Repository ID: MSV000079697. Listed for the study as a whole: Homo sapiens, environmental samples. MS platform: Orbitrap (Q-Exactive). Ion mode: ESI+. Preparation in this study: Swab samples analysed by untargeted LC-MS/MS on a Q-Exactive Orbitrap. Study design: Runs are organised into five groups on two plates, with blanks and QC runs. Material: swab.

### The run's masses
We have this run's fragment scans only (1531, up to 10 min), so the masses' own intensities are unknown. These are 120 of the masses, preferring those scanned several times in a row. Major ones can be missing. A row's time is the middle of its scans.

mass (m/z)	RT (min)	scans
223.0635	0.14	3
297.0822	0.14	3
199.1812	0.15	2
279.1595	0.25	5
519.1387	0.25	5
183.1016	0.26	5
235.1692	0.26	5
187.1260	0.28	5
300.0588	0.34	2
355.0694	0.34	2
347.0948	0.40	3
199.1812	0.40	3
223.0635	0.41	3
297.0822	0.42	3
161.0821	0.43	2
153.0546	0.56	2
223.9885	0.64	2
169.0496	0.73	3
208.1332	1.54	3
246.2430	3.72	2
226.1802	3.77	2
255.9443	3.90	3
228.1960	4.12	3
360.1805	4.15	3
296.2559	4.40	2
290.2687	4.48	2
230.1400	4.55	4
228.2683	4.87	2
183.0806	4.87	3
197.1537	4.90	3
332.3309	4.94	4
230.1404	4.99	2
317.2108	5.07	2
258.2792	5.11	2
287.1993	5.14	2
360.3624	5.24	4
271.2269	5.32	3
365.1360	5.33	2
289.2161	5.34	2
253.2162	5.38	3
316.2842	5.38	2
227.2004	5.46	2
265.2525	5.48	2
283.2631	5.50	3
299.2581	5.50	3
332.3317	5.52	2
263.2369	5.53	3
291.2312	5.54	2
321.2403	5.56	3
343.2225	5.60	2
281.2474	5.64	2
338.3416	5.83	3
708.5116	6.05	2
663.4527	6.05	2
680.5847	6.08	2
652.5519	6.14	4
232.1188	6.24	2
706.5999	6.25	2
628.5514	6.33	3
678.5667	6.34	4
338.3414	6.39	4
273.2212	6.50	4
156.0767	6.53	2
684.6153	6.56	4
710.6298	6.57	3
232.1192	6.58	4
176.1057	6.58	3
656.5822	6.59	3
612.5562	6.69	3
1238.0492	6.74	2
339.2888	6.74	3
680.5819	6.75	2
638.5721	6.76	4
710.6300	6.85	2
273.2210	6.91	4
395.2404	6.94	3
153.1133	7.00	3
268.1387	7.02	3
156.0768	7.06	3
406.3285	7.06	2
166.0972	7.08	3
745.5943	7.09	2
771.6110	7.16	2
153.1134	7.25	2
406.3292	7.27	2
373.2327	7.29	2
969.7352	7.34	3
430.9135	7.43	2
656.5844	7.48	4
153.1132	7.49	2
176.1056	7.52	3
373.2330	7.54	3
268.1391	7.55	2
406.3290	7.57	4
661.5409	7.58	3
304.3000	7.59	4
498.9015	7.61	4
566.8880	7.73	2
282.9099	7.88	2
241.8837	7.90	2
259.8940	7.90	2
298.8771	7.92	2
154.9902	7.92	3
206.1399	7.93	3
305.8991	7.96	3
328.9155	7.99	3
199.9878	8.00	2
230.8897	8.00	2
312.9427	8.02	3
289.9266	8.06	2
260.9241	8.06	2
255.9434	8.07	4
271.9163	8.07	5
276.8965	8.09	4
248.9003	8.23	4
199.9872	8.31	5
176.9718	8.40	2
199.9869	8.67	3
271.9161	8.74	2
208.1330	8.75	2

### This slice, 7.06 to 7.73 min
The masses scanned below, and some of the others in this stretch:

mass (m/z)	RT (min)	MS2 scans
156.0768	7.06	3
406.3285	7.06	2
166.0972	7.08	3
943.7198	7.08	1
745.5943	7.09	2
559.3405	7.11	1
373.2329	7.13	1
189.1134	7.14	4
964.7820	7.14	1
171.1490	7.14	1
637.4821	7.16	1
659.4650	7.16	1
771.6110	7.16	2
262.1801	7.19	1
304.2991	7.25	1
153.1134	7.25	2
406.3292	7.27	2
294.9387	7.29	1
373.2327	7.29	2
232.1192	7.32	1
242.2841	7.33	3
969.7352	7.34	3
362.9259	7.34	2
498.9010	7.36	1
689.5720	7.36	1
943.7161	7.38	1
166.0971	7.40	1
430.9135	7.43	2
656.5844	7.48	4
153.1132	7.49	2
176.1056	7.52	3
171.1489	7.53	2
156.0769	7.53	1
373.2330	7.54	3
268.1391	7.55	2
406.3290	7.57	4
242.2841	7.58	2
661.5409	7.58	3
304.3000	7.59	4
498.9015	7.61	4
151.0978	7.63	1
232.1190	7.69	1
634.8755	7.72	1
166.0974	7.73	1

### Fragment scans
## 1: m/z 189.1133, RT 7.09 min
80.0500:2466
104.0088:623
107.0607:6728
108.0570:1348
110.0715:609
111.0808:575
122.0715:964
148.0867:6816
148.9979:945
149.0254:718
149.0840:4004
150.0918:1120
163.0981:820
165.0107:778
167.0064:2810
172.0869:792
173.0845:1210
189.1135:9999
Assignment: Best ion formula, uncertain: C10H13N4+. Estimated probability 0.88.
Peak assignments: 189.1135: C10H13N4+ precursor; 172.0869: C10H10N3+ (loss of NH3); 163.0981: C8H11N4+ (loss of C2H2); 148.0867: C8H10N3+ (loss of C2H3N); 122.0715: C6H8N3+ (loss of C4H5N); 110.0715: C5H8N3+ (loss of C5H5N); 108.0570: C5H6N3+ (loss of C5H7N); 107.0607: C6H7N2+ (loss of C4H6N2); 80.0500: C5H6N+

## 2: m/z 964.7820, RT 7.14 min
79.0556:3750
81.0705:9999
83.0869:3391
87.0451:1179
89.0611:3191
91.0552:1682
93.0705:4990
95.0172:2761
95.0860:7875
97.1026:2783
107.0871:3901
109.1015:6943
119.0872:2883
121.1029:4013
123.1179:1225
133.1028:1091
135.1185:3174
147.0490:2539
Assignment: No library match. Formula: undetermined. Small ions: 123.1179 C9H15+, 109.1015 C8H13+, 95.0860 C7H11+, 93.0705 C7H9+, 91.0552 C7H7+, 87.0451 C4H7O2+, 81.0705 C6H9+. Often a marker: 91.0552 (benzyl or tropylium); isomers are possible.

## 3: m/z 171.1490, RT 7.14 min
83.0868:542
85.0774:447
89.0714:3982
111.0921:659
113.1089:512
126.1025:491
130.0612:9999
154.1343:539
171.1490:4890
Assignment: Best ion formula, uncertain: C9H19N2O+. Much of the strong signal is not assigned to this ion.

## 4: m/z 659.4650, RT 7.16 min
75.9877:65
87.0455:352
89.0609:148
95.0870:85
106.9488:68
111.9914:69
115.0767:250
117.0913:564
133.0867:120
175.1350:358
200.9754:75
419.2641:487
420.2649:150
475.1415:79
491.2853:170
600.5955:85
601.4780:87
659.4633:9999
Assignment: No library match. Formula: undetermined. Small ions: 133.0867 C6H13O3+, 115.0767 C6H11O2+, 89.0609 C4H9O2+. Often a marker: 133.0867 (polyethylene glycol unit), 89.0609 (polyethylene glycol unit); isomers are possible.

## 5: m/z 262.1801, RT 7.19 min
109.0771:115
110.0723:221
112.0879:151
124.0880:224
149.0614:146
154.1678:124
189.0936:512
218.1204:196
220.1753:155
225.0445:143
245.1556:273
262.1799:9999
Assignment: Best ion formula, uncertain: C16H24NO2+.

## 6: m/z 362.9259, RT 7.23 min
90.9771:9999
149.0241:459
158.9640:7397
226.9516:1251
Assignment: Reads as salt cluster ion. Estimated probability 0.94.

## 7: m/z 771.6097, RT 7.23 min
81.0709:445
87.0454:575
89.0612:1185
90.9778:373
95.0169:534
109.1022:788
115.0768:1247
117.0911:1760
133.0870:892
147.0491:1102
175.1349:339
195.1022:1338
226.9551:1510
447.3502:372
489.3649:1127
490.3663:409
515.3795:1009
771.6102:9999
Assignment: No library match. Formula: undetermined. Small ions: 133.0870 C6H13O3+, 109.1022 C8H13+, 81.0709 C6H9+. Often a marker: 133.0870 (polyethylene glycol unit); isomers are possible.

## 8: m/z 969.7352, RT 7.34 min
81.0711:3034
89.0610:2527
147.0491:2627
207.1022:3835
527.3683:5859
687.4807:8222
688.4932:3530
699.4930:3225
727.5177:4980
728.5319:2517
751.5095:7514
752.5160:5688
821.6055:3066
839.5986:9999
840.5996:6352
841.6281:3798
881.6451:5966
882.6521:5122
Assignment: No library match. Formula: undetermined. Small ions: 81.0711 C6H9+.

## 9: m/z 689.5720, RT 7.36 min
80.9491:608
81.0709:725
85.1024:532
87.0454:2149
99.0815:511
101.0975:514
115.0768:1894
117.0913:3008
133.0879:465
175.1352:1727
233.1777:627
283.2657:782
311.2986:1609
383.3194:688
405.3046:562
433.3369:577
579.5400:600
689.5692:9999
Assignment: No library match. Formula: undetermined. Small ions: 99.0815 C6H11O+, 85.1024 C6H13+, 81.0709 C6H9+.

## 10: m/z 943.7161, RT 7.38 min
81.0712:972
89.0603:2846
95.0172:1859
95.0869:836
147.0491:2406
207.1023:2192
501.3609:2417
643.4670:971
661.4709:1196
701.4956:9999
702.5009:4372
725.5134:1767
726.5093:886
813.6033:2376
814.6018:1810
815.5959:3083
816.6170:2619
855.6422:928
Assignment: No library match. Formula: undetermined. Small ions: 95.0869 C7H11+, 89.0603 C4H9O2+. Often a marker: 89.0603 (polyethylene glycol unit); isomers are possible.

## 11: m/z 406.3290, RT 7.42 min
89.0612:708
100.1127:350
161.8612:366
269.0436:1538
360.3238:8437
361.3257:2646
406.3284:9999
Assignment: Likely formula C23H45NO3 ([M+Na]+, ion C23H45NNaO3+). A better scan would help confirm this. Estimated probability 0.71.
Peak assignments: 406.3284: C23H45NNaO3+ precursor; 360.3238: C22H43NNaO+ (loss of CH2O2); 100.1127: C6H14N+
Chance of each structure for C23H45NO3 [M+Na]+: Serinolamide A, CCCCCCCCCCCCCC=CCCC(=O)N(C)C(CO)COC 11%; 11-(dodecanoylamino)undecanoic acid, CCCCCCCCCCCC(=O)NCCCCCCCCCCC(=O)O 3%; other 86%

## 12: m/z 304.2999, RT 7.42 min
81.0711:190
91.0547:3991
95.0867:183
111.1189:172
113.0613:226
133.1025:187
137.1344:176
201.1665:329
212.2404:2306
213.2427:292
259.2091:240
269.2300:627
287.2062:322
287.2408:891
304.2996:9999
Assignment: Composition C21H38N+; not identified further. Estimated probability 0.91. Likely class: Benzene and substituted derivatives. A better scan would help confirm this.
Peak assignments: 304.2996: C21H38N+ precursor; 133.1025: C10H13+; 95.0867: C7H11+; 91.0547: C7H7+; 81.0711: C6H9+

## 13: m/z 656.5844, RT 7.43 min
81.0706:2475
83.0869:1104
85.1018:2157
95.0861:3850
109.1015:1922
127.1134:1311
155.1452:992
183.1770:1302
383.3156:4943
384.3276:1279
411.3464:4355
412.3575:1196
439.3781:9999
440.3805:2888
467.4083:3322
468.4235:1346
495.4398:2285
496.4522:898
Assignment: Level 3: TG 36:0 | C39H74O6 | [M+NH4]+.
Peak assignments: 439.3781: C27H51O4+; 411.3464: C25H47O4+; 383.3156: C23H43O4+; 109.1015: C8H13+; 95.0861: C7H11+; 85.1018: C6H13+; 81.0706: C6H9+

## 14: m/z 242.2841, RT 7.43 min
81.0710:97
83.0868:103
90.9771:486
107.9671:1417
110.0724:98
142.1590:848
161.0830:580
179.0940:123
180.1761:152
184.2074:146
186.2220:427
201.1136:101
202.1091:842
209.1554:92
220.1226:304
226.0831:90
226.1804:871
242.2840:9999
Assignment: Composition C16H36N+; not identified further.

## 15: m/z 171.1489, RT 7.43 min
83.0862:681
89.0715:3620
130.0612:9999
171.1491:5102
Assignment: Likely formula C9H18N2O ([M+H]+, ion C9H19N2O+). Much of the strong signal is not assigned to this ion.

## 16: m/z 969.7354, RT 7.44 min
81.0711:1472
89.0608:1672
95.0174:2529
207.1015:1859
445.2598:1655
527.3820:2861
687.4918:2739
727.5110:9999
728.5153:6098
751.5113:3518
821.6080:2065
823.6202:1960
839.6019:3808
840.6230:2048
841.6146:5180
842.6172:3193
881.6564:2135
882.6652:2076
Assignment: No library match. Formula: undetermined. Small ions: 89.0608 C4H9O2+, 81.0711 C6H9+. Often a marker: 89.0608 (polyethylene glycol unit); isomers are possible.

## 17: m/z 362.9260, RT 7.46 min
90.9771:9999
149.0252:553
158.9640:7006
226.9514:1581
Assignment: Reads as salt cluster ion. Estimated probability 0.94.

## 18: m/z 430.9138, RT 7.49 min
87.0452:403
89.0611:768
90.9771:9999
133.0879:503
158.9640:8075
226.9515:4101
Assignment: Reads as salt cluster ion. Estimated probability 0.84.

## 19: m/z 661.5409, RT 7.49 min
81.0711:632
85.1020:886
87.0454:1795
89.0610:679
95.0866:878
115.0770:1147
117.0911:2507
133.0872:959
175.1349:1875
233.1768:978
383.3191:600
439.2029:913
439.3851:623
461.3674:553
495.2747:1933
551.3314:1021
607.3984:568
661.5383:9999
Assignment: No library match. Formula: undetermined. Small ions: 133.0872 C6H13O3+, 95.0866 C7H11+, 85.1020 C6H13+, 81.0711 C6H9+. Often a marker: 133.0872 (polyethylene glycol unit); isomers are possible.

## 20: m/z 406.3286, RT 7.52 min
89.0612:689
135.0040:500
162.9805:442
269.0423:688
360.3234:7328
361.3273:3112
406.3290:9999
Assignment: Likely formula C23H45NO3 ([M+Na]+, ion C23H45NNaO3+). A better scan would help confirm this. Estimated probability 0.71.
Peak assignments: 406.3290: C23H45NNaO3+ precursor; 360.3234: C22H43NNaO+ (loss of CH2O2)
Chance of each structure for C23H45NO3 [M+Na]+: Serinolamide A, CCCCCCCCCCCCCC=CCCC(=O)N(C)C(CO)COC 26%; 11-(dodecanoylamino)undecanoic acid, CCCCCCCCCCCC(=O)NCCCCCCCCCCC(=O)O 3%; other 71%

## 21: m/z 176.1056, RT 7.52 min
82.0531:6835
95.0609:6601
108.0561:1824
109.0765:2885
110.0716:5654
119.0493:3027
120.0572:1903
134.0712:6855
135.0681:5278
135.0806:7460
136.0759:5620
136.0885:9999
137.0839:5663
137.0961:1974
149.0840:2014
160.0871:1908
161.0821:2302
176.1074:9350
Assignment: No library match. Formula: undetermined. Small ions: 160.0871 C9H10N3+, 134.0712 C7H8N3+, 110.0716 C5H8N3+, 109.0765 C6H9N2+. Often a marker: 110.0716 (histidine immonium); isomers are possible.

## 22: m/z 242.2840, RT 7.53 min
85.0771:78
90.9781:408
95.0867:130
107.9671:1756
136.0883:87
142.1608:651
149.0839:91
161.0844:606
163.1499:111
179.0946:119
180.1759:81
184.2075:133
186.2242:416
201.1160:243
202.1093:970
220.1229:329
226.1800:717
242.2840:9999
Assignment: Composition C16H36N+; not identified further.

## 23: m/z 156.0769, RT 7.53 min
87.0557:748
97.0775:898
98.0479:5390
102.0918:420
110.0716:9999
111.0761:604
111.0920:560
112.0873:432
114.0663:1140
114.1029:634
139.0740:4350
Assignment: Likely formula C6H9N3O2 ([M+H]+, ion C6H10N3O2+). Estimated probability 0.80.
Peak assignments: 139.0740: C6H9N3O+•; 114.0663: C4H8N3O+ (loss of C2H2O); 112.0873: C5H10N3+ (loss of CO2); 110.0716: C5H8N3+ (loss of CH2O2); 87.0557: C3H7N2O+ (loss of C3H3NO)

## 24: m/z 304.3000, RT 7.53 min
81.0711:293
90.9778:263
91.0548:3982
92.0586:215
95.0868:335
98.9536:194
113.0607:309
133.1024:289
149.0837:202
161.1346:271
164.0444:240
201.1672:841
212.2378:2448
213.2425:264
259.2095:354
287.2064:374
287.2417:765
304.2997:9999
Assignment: Composition C21H38N+; not identified further. A better scan would help confirm this. Estimated probability 0.97.
Peak assignments: 304.2997: C21H38N+ precursor; 212.2378: C14H30N+ (loss of C7H8); 133.1024: C10H13+; 95.0868: C7H11+; 91.0548: C7H7+; 81.0711: C6H9+

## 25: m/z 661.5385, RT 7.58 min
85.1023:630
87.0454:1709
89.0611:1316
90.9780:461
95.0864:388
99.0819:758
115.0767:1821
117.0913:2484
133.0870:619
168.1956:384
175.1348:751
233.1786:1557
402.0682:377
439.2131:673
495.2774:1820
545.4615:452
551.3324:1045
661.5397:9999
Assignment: Composition C39H74NaO6+; not identified further. Another ion of the same compound would help confirm this.

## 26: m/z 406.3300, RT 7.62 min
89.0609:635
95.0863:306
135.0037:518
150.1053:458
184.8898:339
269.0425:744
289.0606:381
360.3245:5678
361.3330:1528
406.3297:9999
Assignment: Best ion formula, uncertain: C23H45NNaO3+. A better scan would help confirm this. Estimated probability 0.69.
Peak assignments: 406.3297: C23H45NNaO3+ precursor; 360.3245: C22H43NNaO+ (loss of CH2O2); 95.0863: C7H11+

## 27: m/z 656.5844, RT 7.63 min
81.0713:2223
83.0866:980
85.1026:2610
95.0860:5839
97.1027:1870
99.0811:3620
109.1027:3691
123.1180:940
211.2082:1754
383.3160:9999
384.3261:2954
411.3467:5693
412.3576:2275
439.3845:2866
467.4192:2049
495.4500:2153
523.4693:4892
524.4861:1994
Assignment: Likely formula C39H74O6 ([M+NH4]+, ion C39H78NO6+). Estimated probability 0.98. Likely class: Glycerolipids.
Peak assignments: 524.4861: C36H62NO+; 411.3467: C25H47O4+; 383.3160: C23H43O4+; 123.1180: C9H15+; 99.0811: C6H11O+; 95.0860: C7H11+; 83.0866: C6H11+

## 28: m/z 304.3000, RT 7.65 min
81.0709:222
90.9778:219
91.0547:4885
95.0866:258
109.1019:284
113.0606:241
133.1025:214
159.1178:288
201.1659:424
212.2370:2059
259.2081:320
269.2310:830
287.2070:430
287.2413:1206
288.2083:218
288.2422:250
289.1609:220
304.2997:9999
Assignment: Composition C21H38N+; not identified further. A better scan would help confirm this. Estimated probability 0.97.
Peak assignments: 304.2997: C21H38N+ precursor; 212.2370: C14H30N+ (loss of C7H8); 159.1178: C12H15+; 133.1025: C10H13+; 109.1019: C8H13+; 95.0866: C7H11+; 91.0547: C7H7+; 81.0709: C6H9+

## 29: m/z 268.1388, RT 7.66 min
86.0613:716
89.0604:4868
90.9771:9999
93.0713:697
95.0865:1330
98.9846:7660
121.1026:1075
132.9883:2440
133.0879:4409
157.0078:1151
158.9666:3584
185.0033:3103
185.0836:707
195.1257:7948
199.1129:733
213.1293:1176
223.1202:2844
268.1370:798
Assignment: Best ion formula, uncertain: C10H22NO7+. The call may need more than this one scan. Much of the strong signal is not assigned to this ion.

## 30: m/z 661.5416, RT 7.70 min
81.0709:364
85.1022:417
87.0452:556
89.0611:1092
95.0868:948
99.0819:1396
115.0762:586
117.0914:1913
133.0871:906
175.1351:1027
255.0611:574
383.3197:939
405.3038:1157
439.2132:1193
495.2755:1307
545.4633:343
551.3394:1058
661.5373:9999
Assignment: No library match. Formula: undetermined. Small ions: 133.0871 C6H13O3+, 115.0762 C6H11O2+, 95.0868 C7H11+, 87.0452 C4H7O2+, 85.1022 C6H13+, 81.0709 C6H9+. Often a marker: 133.0871 (polyethylene glycol unit); isomers are possible.

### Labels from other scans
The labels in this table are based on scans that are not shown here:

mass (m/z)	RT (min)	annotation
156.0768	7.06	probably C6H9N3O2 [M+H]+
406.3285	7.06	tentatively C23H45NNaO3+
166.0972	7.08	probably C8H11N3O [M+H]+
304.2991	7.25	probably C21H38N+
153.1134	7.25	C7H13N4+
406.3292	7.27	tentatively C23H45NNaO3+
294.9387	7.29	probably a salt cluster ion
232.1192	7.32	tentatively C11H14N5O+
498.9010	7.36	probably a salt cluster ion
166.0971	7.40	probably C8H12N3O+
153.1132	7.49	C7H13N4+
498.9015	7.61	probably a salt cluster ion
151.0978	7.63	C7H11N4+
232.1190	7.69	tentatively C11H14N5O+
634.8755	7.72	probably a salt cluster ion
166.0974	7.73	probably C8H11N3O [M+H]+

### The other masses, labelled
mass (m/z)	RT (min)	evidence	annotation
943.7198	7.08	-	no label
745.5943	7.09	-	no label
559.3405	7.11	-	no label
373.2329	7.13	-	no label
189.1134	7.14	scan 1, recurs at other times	tentatively C10H13N4+ (perhaps background, or a peak's tail)
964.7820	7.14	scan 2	no label
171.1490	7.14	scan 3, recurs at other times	tentatively C9H19N2O+ (the spectrum may be mixed) (perhaps background, or a peak's tail)
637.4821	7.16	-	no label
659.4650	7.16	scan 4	no label
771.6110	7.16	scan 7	no label
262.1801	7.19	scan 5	tentatively C16H24NO2+
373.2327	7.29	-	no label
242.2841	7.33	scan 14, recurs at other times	probably C16H36N+ (perhaps background, or a peak's tail)
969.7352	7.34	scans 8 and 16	no label
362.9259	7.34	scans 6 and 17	probably a salt cluster ion
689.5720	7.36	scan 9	no label
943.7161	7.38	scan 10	no label
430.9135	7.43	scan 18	probably a salt cluster ion
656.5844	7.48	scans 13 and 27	TG 36:0, C39H74O6 [M+NH4]+
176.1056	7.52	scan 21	no label
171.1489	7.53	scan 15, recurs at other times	probably C9H18N2O [M+H]+ (the spectrum may be mixed) (perhaps background, or a peak's tail)
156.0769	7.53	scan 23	probably C6H9N3O2 [M+H]+
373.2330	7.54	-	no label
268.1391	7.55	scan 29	tentatively C10H22NO7+ (the spectrum may be mixed)
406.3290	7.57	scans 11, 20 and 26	probably C23H45NO3 [M+Na]+
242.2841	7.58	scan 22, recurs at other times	probably C16H36N+ (perhaps background, or a peak's tail)
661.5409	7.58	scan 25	probably C39H74NaO6+
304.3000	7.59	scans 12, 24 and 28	probably C21H38N+